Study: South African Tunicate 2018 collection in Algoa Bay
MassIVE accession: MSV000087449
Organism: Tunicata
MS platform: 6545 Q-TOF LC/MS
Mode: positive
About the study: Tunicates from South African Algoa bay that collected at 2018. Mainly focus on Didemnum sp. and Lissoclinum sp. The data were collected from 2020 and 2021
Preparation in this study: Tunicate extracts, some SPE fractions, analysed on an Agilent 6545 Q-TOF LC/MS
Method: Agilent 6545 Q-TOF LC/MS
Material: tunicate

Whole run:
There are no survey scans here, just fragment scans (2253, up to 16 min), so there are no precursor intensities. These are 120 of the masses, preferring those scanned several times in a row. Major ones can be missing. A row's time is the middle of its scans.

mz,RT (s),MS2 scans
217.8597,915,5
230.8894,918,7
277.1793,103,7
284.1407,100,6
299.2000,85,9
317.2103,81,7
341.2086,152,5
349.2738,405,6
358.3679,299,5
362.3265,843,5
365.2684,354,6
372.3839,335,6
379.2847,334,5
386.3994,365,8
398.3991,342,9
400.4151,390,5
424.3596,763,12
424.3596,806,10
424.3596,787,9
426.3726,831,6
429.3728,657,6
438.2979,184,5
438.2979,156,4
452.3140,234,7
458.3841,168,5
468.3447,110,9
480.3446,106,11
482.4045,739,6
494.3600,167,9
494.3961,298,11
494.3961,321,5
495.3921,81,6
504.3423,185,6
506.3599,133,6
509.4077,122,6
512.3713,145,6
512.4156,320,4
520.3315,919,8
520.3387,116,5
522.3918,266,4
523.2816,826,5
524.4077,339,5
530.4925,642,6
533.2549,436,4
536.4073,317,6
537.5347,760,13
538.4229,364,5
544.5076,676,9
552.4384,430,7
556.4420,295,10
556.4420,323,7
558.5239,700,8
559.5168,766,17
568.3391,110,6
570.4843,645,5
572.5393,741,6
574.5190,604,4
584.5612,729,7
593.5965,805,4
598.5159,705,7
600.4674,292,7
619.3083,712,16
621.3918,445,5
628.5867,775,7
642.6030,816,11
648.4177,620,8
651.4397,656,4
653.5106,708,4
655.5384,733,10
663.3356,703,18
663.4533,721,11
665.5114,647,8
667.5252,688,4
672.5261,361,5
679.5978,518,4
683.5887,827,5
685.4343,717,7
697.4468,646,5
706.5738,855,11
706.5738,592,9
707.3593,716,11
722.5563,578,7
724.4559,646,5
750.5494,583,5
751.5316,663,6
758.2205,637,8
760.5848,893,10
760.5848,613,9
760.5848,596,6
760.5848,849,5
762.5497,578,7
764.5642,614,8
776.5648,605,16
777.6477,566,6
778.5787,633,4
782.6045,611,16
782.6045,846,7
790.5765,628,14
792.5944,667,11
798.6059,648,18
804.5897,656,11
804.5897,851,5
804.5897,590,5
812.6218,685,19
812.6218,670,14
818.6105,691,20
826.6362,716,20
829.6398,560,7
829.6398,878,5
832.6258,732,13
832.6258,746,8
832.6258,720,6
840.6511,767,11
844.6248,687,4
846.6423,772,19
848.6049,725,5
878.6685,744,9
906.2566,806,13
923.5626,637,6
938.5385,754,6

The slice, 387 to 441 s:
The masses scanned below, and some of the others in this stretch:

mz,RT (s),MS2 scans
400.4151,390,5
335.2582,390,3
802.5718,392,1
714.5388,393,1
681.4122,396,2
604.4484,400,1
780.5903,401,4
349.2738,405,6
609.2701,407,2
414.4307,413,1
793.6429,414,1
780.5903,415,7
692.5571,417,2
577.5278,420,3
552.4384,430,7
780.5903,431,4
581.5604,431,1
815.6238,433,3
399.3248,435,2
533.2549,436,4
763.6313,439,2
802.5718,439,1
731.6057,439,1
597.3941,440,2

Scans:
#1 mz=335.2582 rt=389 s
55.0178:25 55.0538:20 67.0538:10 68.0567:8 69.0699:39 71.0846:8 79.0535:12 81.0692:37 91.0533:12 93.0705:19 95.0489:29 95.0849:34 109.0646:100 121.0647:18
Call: The ion is C21H35O3+.
Peak formulas, by exact mass: m/z 121.0647 C8H9O+; m/z 109.0646 C7H9O+; m/z 95.0849 C7H11+; m/z 95.0489 C6H7O+; m/z 93.0705 C7H9+; m/z 91.0533 C7H7+; m/z 81.0692 C6H9+; m/z 79.0535 C6H7+; m/z 71.0846 C5H11+; m/z 69.0699 C5H9+; m/z 67.0538 C5H7+; m/z 55.0538 C4H7+; m/z 55.0178 C3H3O+

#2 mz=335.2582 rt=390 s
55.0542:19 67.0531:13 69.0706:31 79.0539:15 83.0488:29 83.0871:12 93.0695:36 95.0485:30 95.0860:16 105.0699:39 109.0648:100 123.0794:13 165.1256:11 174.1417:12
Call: The ion is C21H35O3+.
Peak formulas, by exact mass: m/z 123.0794 C8H11O+; m/z 109.0648 C7H9O+; m/z 105.0699 C8H9+; m/z 95.0860 C7H11+; m/z 95.0485 C6H7O+; m/z 93.0695 C7H9+; m/z 83.0488 C5H7O+; m/z 79.0539 C6H7+; m/z 69.0706 C5H9+; m/z 67.0531 C5H7+; m/z 55.0542 C4H7+

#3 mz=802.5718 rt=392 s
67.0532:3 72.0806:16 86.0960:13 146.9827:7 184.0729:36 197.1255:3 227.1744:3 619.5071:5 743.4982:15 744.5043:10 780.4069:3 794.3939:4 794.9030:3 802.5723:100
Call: The ion is C45H82NNaO7P+. Likely class: Glycerophospholipids. Another ion of the same compound would help confirm this.
Peak formulas, by exact mass: m/z 802.5723 precursor; m/z 744.5043 C42H74NaO7P+•; m/z 743.4982 C42H73NaO7P+ loss of C3H9N; m/z 86.0960 C5H12N+; m/z 72.0806 C4H10N+; m/z 67.0532 C5H7+

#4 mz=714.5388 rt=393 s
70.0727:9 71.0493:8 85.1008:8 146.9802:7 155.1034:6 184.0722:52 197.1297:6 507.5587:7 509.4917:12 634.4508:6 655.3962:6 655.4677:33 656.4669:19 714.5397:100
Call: Ion formula probably C38H78NNaO7P+. Likely class: Glycerophospholipids.
Peak formulas, by exact mass: m/z 714.5397 precursor; m/z 655.4677 C35H69NaO7P+ loss of C3H9N; m/z 509.4917 C33H65O3+; m/z 155.1034 C7H16NaO2+; m/z 85.1008 C6H13+; m/z 71.0493 C4H7O+

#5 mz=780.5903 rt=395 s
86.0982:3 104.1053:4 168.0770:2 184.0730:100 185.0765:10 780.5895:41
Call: The ion is C45H83NO7P+. Likely class: Glycerophospholipids.
Peak formulas, by exact mass: m/z 780.5895 precursor; m/z 184.0730 C5H15NO4P+

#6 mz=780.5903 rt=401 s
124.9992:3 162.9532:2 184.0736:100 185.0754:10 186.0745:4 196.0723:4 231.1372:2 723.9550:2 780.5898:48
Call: The ion is C45H83NO7P+. Likely class: Glycerophospholipids.
Peak formulas, by exact mass: m/z 780.5898 precursor; m/z 184.0736 C5H15NO4P+

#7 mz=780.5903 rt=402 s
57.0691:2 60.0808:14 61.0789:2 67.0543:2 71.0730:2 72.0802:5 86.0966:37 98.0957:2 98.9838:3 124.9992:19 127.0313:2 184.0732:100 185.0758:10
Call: The ion is C45H83NO7P+. Likely class: Glycerophospholipids.
Peak formulas, by exact mass: m/z 184.0732 C5H15NO4P+; m/z 124.9992 C2H6O4P+; m/z 86.0966 C5H12N+; m/z 72.0802 C4H10N+; m/z 60.0808 C3H10N+

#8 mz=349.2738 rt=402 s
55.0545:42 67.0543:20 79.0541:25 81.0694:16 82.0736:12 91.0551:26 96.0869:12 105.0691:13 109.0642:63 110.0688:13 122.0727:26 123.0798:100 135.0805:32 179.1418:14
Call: Likely formula C22H36O3 ([M+H]+, ion C22H37O3+).
Peak formulas, by exact mass: m/z 179.1418 C12H19O+; m/z 135.0805 C9H11O+; m/z 123.0798 C8H11O+; m/z 122.0727 C8H10O+•; m/z 109.0642 C7H9O+; m/z 105.0691 C8H9+; m/z 81.0694 C6H9+; m/z 79.0541 C6H7+; m/z 67.0543 C5H7+; m/z 55.0545 C4H7+

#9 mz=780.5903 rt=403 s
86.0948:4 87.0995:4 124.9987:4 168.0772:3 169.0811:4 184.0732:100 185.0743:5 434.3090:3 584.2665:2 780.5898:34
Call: The ion is C45H83NO7P+. Likely class: Glycerophospholipids.
Peak formulas, by exact mass: m/z 780.5898 precursor; m/z 184.0732 C5H15NO4P+

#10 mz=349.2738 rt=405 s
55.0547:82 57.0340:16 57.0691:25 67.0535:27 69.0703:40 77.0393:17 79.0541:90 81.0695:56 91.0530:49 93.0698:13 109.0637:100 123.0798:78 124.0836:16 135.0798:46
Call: Likely formula C22H36O3 ([M+H]+, ion C22H37O3+).
Peak formulas, by exact mass: m/z 135.0798 C9H11O+; m/z 123.0798 C8H11O+; m/z 109.0637 C7H9O+; m/z 93.0698 C7H9+; m/z 91.0530 C7H7+; m/z 81.0695 C6H9+; m/z 79.0541 C6H7+; m/z 77.0393 C6H5+; m/z 69.0703 C5H9+; m/z 67.0535 C5H7+; m/z 57.0691 C4H9+; m/z 57.0340 C3H5O+; m/z 55.0547 C4H7+

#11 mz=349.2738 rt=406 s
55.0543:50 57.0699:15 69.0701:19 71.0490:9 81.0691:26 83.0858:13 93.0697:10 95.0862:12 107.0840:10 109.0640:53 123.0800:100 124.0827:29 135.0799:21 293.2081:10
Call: Likely formula C22H36O3 ([M+H]+, ion C22H37O3+).
Peak formulas, by exact mass: m/z 135.0799 C9H11O+; m/z 123.0800 C8H11O+; m/z 109.0640 C7H9O+; m/z 95.0862 C7H11+; m/z 93.0697 C7H9+; m/z 83.0858 C6H11+; m/z 81.0691 C6H9+; m/z 71.0490 C4H7O+; m/z 69.0701 C5H9+; m/z 57.0699 C4H9+; m/z 55.0543 C4H7+

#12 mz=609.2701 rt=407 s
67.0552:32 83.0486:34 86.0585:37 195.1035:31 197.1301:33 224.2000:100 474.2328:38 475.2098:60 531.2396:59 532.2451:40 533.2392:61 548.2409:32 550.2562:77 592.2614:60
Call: Ion formula probably C35H37N4O6+. Likely class: Tetrapyrroles and derivatives.
Peak formulas, by exact mass: m/z 531.2396 C33H31N4O3+ loss of C2H6O3; m/z 224.2000 C14H26NO+; m/z 195.1035 C14H13N+•; m/z 83.0486 C5H7O+

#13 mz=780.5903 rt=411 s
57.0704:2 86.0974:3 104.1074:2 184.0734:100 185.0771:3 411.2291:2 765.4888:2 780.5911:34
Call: The ion is C45H83NO7P+. Likely class: Glycerophospholipids.
Peak formulas, by exact mass: m/z 780.5911 precursor; m/z 184.0734 C5H15NO4P+

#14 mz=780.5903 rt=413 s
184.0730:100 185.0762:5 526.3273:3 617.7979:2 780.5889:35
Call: The ion is C45H83NO7P+. Likely class: Glycerophospholipids.
Peak formulas, by exact mass: m/z 780.5889 precursor; m/z 184.0730 C5H15NO4P+

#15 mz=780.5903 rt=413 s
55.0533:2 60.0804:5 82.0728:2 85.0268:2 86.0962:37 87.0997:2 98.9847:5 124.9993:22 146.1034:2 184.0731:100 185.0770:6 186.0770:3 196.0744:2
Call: The ion is C45H83NO7P+. Likely class: Glycerophospholipids.
Peak formulas, by exact mass: m/z 184.0731 C5H15NO4P+; m/z 124.9993 C2H6O4P+; m/z 98.9847 H4O4P+; m/z 86.0962 C5H12N+; m/z 60.0804 C3H10N+

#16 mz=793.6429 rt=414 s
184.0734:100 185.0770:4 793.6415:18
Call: Likely formula C43H86NO8P ([M+NH4]+, ion C43H90N2O8P+). Likely class: Glycerophospholipids.
Peak formulas, by exact mass: m/z 793.6415 precursor; m/z 184.0734 C5H15NO4P+

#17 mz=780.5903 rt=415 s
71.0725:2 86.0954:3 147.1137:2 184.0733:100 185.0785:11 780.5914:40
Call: The ion is C45H83NO7P+. Likely class: Glycerophospholipids.
Peak formulas, by exact mass: m/z 780.5914 precursor; m/z 184.0733 C5H15NO4P+

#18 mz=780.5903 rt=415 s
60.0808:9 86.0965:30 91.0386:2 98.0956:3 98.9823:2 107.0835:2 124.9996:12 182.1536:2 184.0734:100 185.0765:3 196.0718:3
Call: The ion is C45H83NO7P+. Likely class: Glycerophospholipids.
Peak formulas, by exact mass: m/z 184.0734 C5H15NO4P+; m/z 124.9996 C2H6O4P+; m/z 86.0965 C5H12N+; m/z 60.0808 C3H10N+

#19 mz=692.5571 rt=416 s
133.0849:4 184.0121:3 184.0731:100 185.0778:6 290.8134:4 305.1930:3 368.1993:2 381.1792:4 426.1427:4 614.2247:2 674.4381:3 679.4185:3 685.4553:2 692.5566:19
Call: ether phosphatidylcholine; PC O-30:0; C38H78NO7P; [M+H]+.
Peak formulas, by exact mass: m/z 692.5566 precursor; m/z 184.0731 C5H15NO4P+

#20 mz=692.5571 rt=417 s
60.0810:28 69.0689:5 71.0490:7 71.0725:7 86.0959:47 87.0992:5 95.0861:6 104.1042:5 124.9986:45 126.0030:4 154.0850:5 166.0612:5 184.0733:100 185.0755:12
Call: Lipid: PC O-30:0 (C38H78NO7P, [M+H]+).
Peak formulas, by exact mass: m/z 184.0733 C5H15NO4P+; m/z 154.0850 C8H12NO2+; m/z 124.9986 C2H6O4P+; m/z 95.0861 C7H11+; m/z 86.0959 C5H12N+; m/z 71.0490 C4H7O+; m/z 69.0689 C5H9+; m/z 60.0810 C3H10N+

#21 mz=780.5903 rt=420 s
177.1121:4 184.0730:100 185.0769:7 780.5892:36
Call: The ion is C45H83NO7P+. Likely class: Glycerophospholipids.
Peak formulas, by exact mass: m/z 780.5892 precursor; m/z 184.0730 C5H15NO4P+

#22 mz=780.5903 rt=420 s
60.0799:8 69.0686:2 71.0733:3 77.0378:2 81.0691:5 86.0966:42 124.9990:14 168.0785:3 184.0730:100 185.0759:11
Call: The ion is C45H83NO7P+. Likely class: Glycerophospholipids.
Peak formulas, by exact mass: m/z 184.0730 C5H15NO4P+; m/z 124.9990 C2H6O4P+; m/z 86.0966 C5H12N+; m/z 81.0691 C6H9+; m/z 60.0799 C3H10N+

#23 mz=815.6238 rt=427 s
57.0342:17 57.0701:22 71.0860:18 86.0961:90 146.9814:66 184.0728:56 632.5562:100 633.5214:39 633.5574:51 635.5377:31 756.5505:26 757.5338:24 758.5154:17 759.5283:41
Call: Losses from the precursor: C3H9N to 756.5505. By mass alone: 86.0961 C5H12N+, 71.0860 C5H11+, 57.0701 C4H9+, 57.0342 C3H5O+.

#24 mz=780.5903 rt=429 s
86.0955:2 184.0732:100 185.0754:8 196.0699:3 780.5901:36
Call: The ion is C45H83NO7P+. Likely class: Glycerophospholipids.
Peak formulas, by exact mass: m/z 780.5901 precursor; m/z 184.0732 C5H15NO4P+

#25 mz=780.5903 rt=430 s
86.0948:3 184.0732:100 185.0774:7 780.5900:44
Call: The ion is C45H83NO7P+. Likely class: Glycerophospholipids.
Peak formulas, by exact mass: m/z 780.5900 precursor; m/z 184.0732 C5H15NO4P+

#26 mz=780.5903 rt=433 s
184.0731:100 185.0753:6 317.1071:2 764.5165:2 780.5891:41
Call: The ion is C45H83NO7P+. Likely class: Glycerophospholipids.
Peak formulas, by exact mass: m/z 780.5891 precursor; m/z 184.0731 C5H15NO4P+

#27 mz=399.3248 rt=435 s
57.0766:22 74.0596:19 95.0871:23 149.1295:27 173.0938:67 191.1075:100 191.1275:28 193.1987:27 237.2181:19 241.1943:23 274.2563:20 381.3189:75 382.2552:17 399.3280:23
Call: The ion is C27H43O2+. Much of the strong signal is not assigned to this ion.

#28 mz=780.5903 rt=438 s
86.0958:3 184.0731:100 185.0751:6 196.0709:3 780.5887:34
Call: The ion is C45H83NO7P+. Likely class: Glycerophospholipids.
Peak formulas, by exact mass: m/z 780.5887 precursor; m/z 184.0731 C5H15NO4P+

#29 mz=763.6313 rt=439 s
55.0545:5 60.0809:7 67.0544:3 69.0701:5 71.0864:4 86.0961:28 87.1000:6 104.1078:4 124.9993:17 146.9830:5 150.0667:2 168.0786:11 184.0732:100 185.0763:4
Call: By mass alone: 86.0961 C5H12N+, 69.0701 C5H9+, 60.0809 C3H10N+.

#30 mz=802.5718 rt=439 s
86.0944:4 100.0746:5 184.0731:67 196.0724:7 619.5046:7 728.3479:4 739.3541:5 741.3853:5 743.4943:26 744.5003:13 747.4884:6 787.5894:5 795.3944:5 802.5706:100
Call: The ion is C45H82NNaO7P+. Likely class: Glycerophospholipids. Another ion of the same compound would help confirm this.
Peak formulas, by exact mass: m/z 802.5706 precursor; m/z 743.4943 C42H73NaO7P+ loss of C3H9N; m/z 100.0746 C5H10NO+

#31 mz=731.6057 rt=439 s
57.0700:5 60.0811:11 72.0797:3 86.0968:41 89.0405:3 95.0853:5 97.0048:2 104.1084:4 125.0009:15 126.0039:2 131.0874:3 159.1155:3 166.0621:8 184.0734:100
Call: SM 36:1;O2, C41H83N2O6P, [M+H]+; sphingomyelin by its class-specific fragments.
Peak formulas, by exact mass: m/z 184.0734 C5H15NO4P+; m/z 166.0621 C5H13NO3P+; m/z 95.0853 C7H11+; m/z 86.0968 C5H12N+; m/z 60.0811 C3H10N+; m/z 57.0700 C4H9+

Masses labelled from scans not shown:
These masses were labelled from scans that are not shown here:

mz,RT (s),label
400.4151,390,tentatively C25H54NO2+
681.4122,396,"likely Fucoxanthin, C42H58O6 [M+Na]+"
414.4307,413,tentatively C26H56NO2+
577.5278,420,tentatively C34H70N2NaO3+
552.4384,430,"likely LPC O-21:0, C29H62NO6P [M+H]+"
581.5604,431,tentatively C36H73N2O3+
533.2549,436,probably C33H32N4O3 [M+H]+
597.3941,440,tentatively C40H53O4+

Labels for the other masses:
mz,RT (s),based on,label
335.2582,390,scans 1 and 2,C21H35O3+
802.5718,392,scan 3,probably C45H82NNaO7P+
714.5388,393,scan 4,tentatively C38H78NNaO7P+
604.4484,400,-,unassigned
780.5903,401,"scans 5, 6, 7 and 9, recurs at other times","C45H83NO7P+ (perhaps background, or a peak's tail)"
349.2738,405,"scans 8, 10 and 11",probably C22H36O3 [M+H]+
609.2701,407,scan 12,tentatively C35H37N4O6+
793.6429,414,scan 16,probably C43H86NO8P [M+NH4]+
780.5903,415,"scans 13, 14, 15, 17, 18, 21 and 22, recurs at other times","C45H83NO7P+ (perhaps background, or a peak's tail)"
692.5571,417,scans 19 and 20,"PC O-30:0, C38H78NO7P [M+H]+"
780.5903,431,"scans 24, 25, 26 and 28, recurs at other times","C45H83NO7P+ (perhaps background, or a peak's tail)"
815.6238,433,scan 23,unassigned
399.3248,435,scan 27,probably C27H43O2+ (the spectrum may be mixed)
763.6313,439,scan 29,unassigned
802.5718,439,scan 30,probably C45H82NNaO7P+
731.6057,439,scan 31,"SM 36:1;O2, C41H83N2O6P [M+H]+"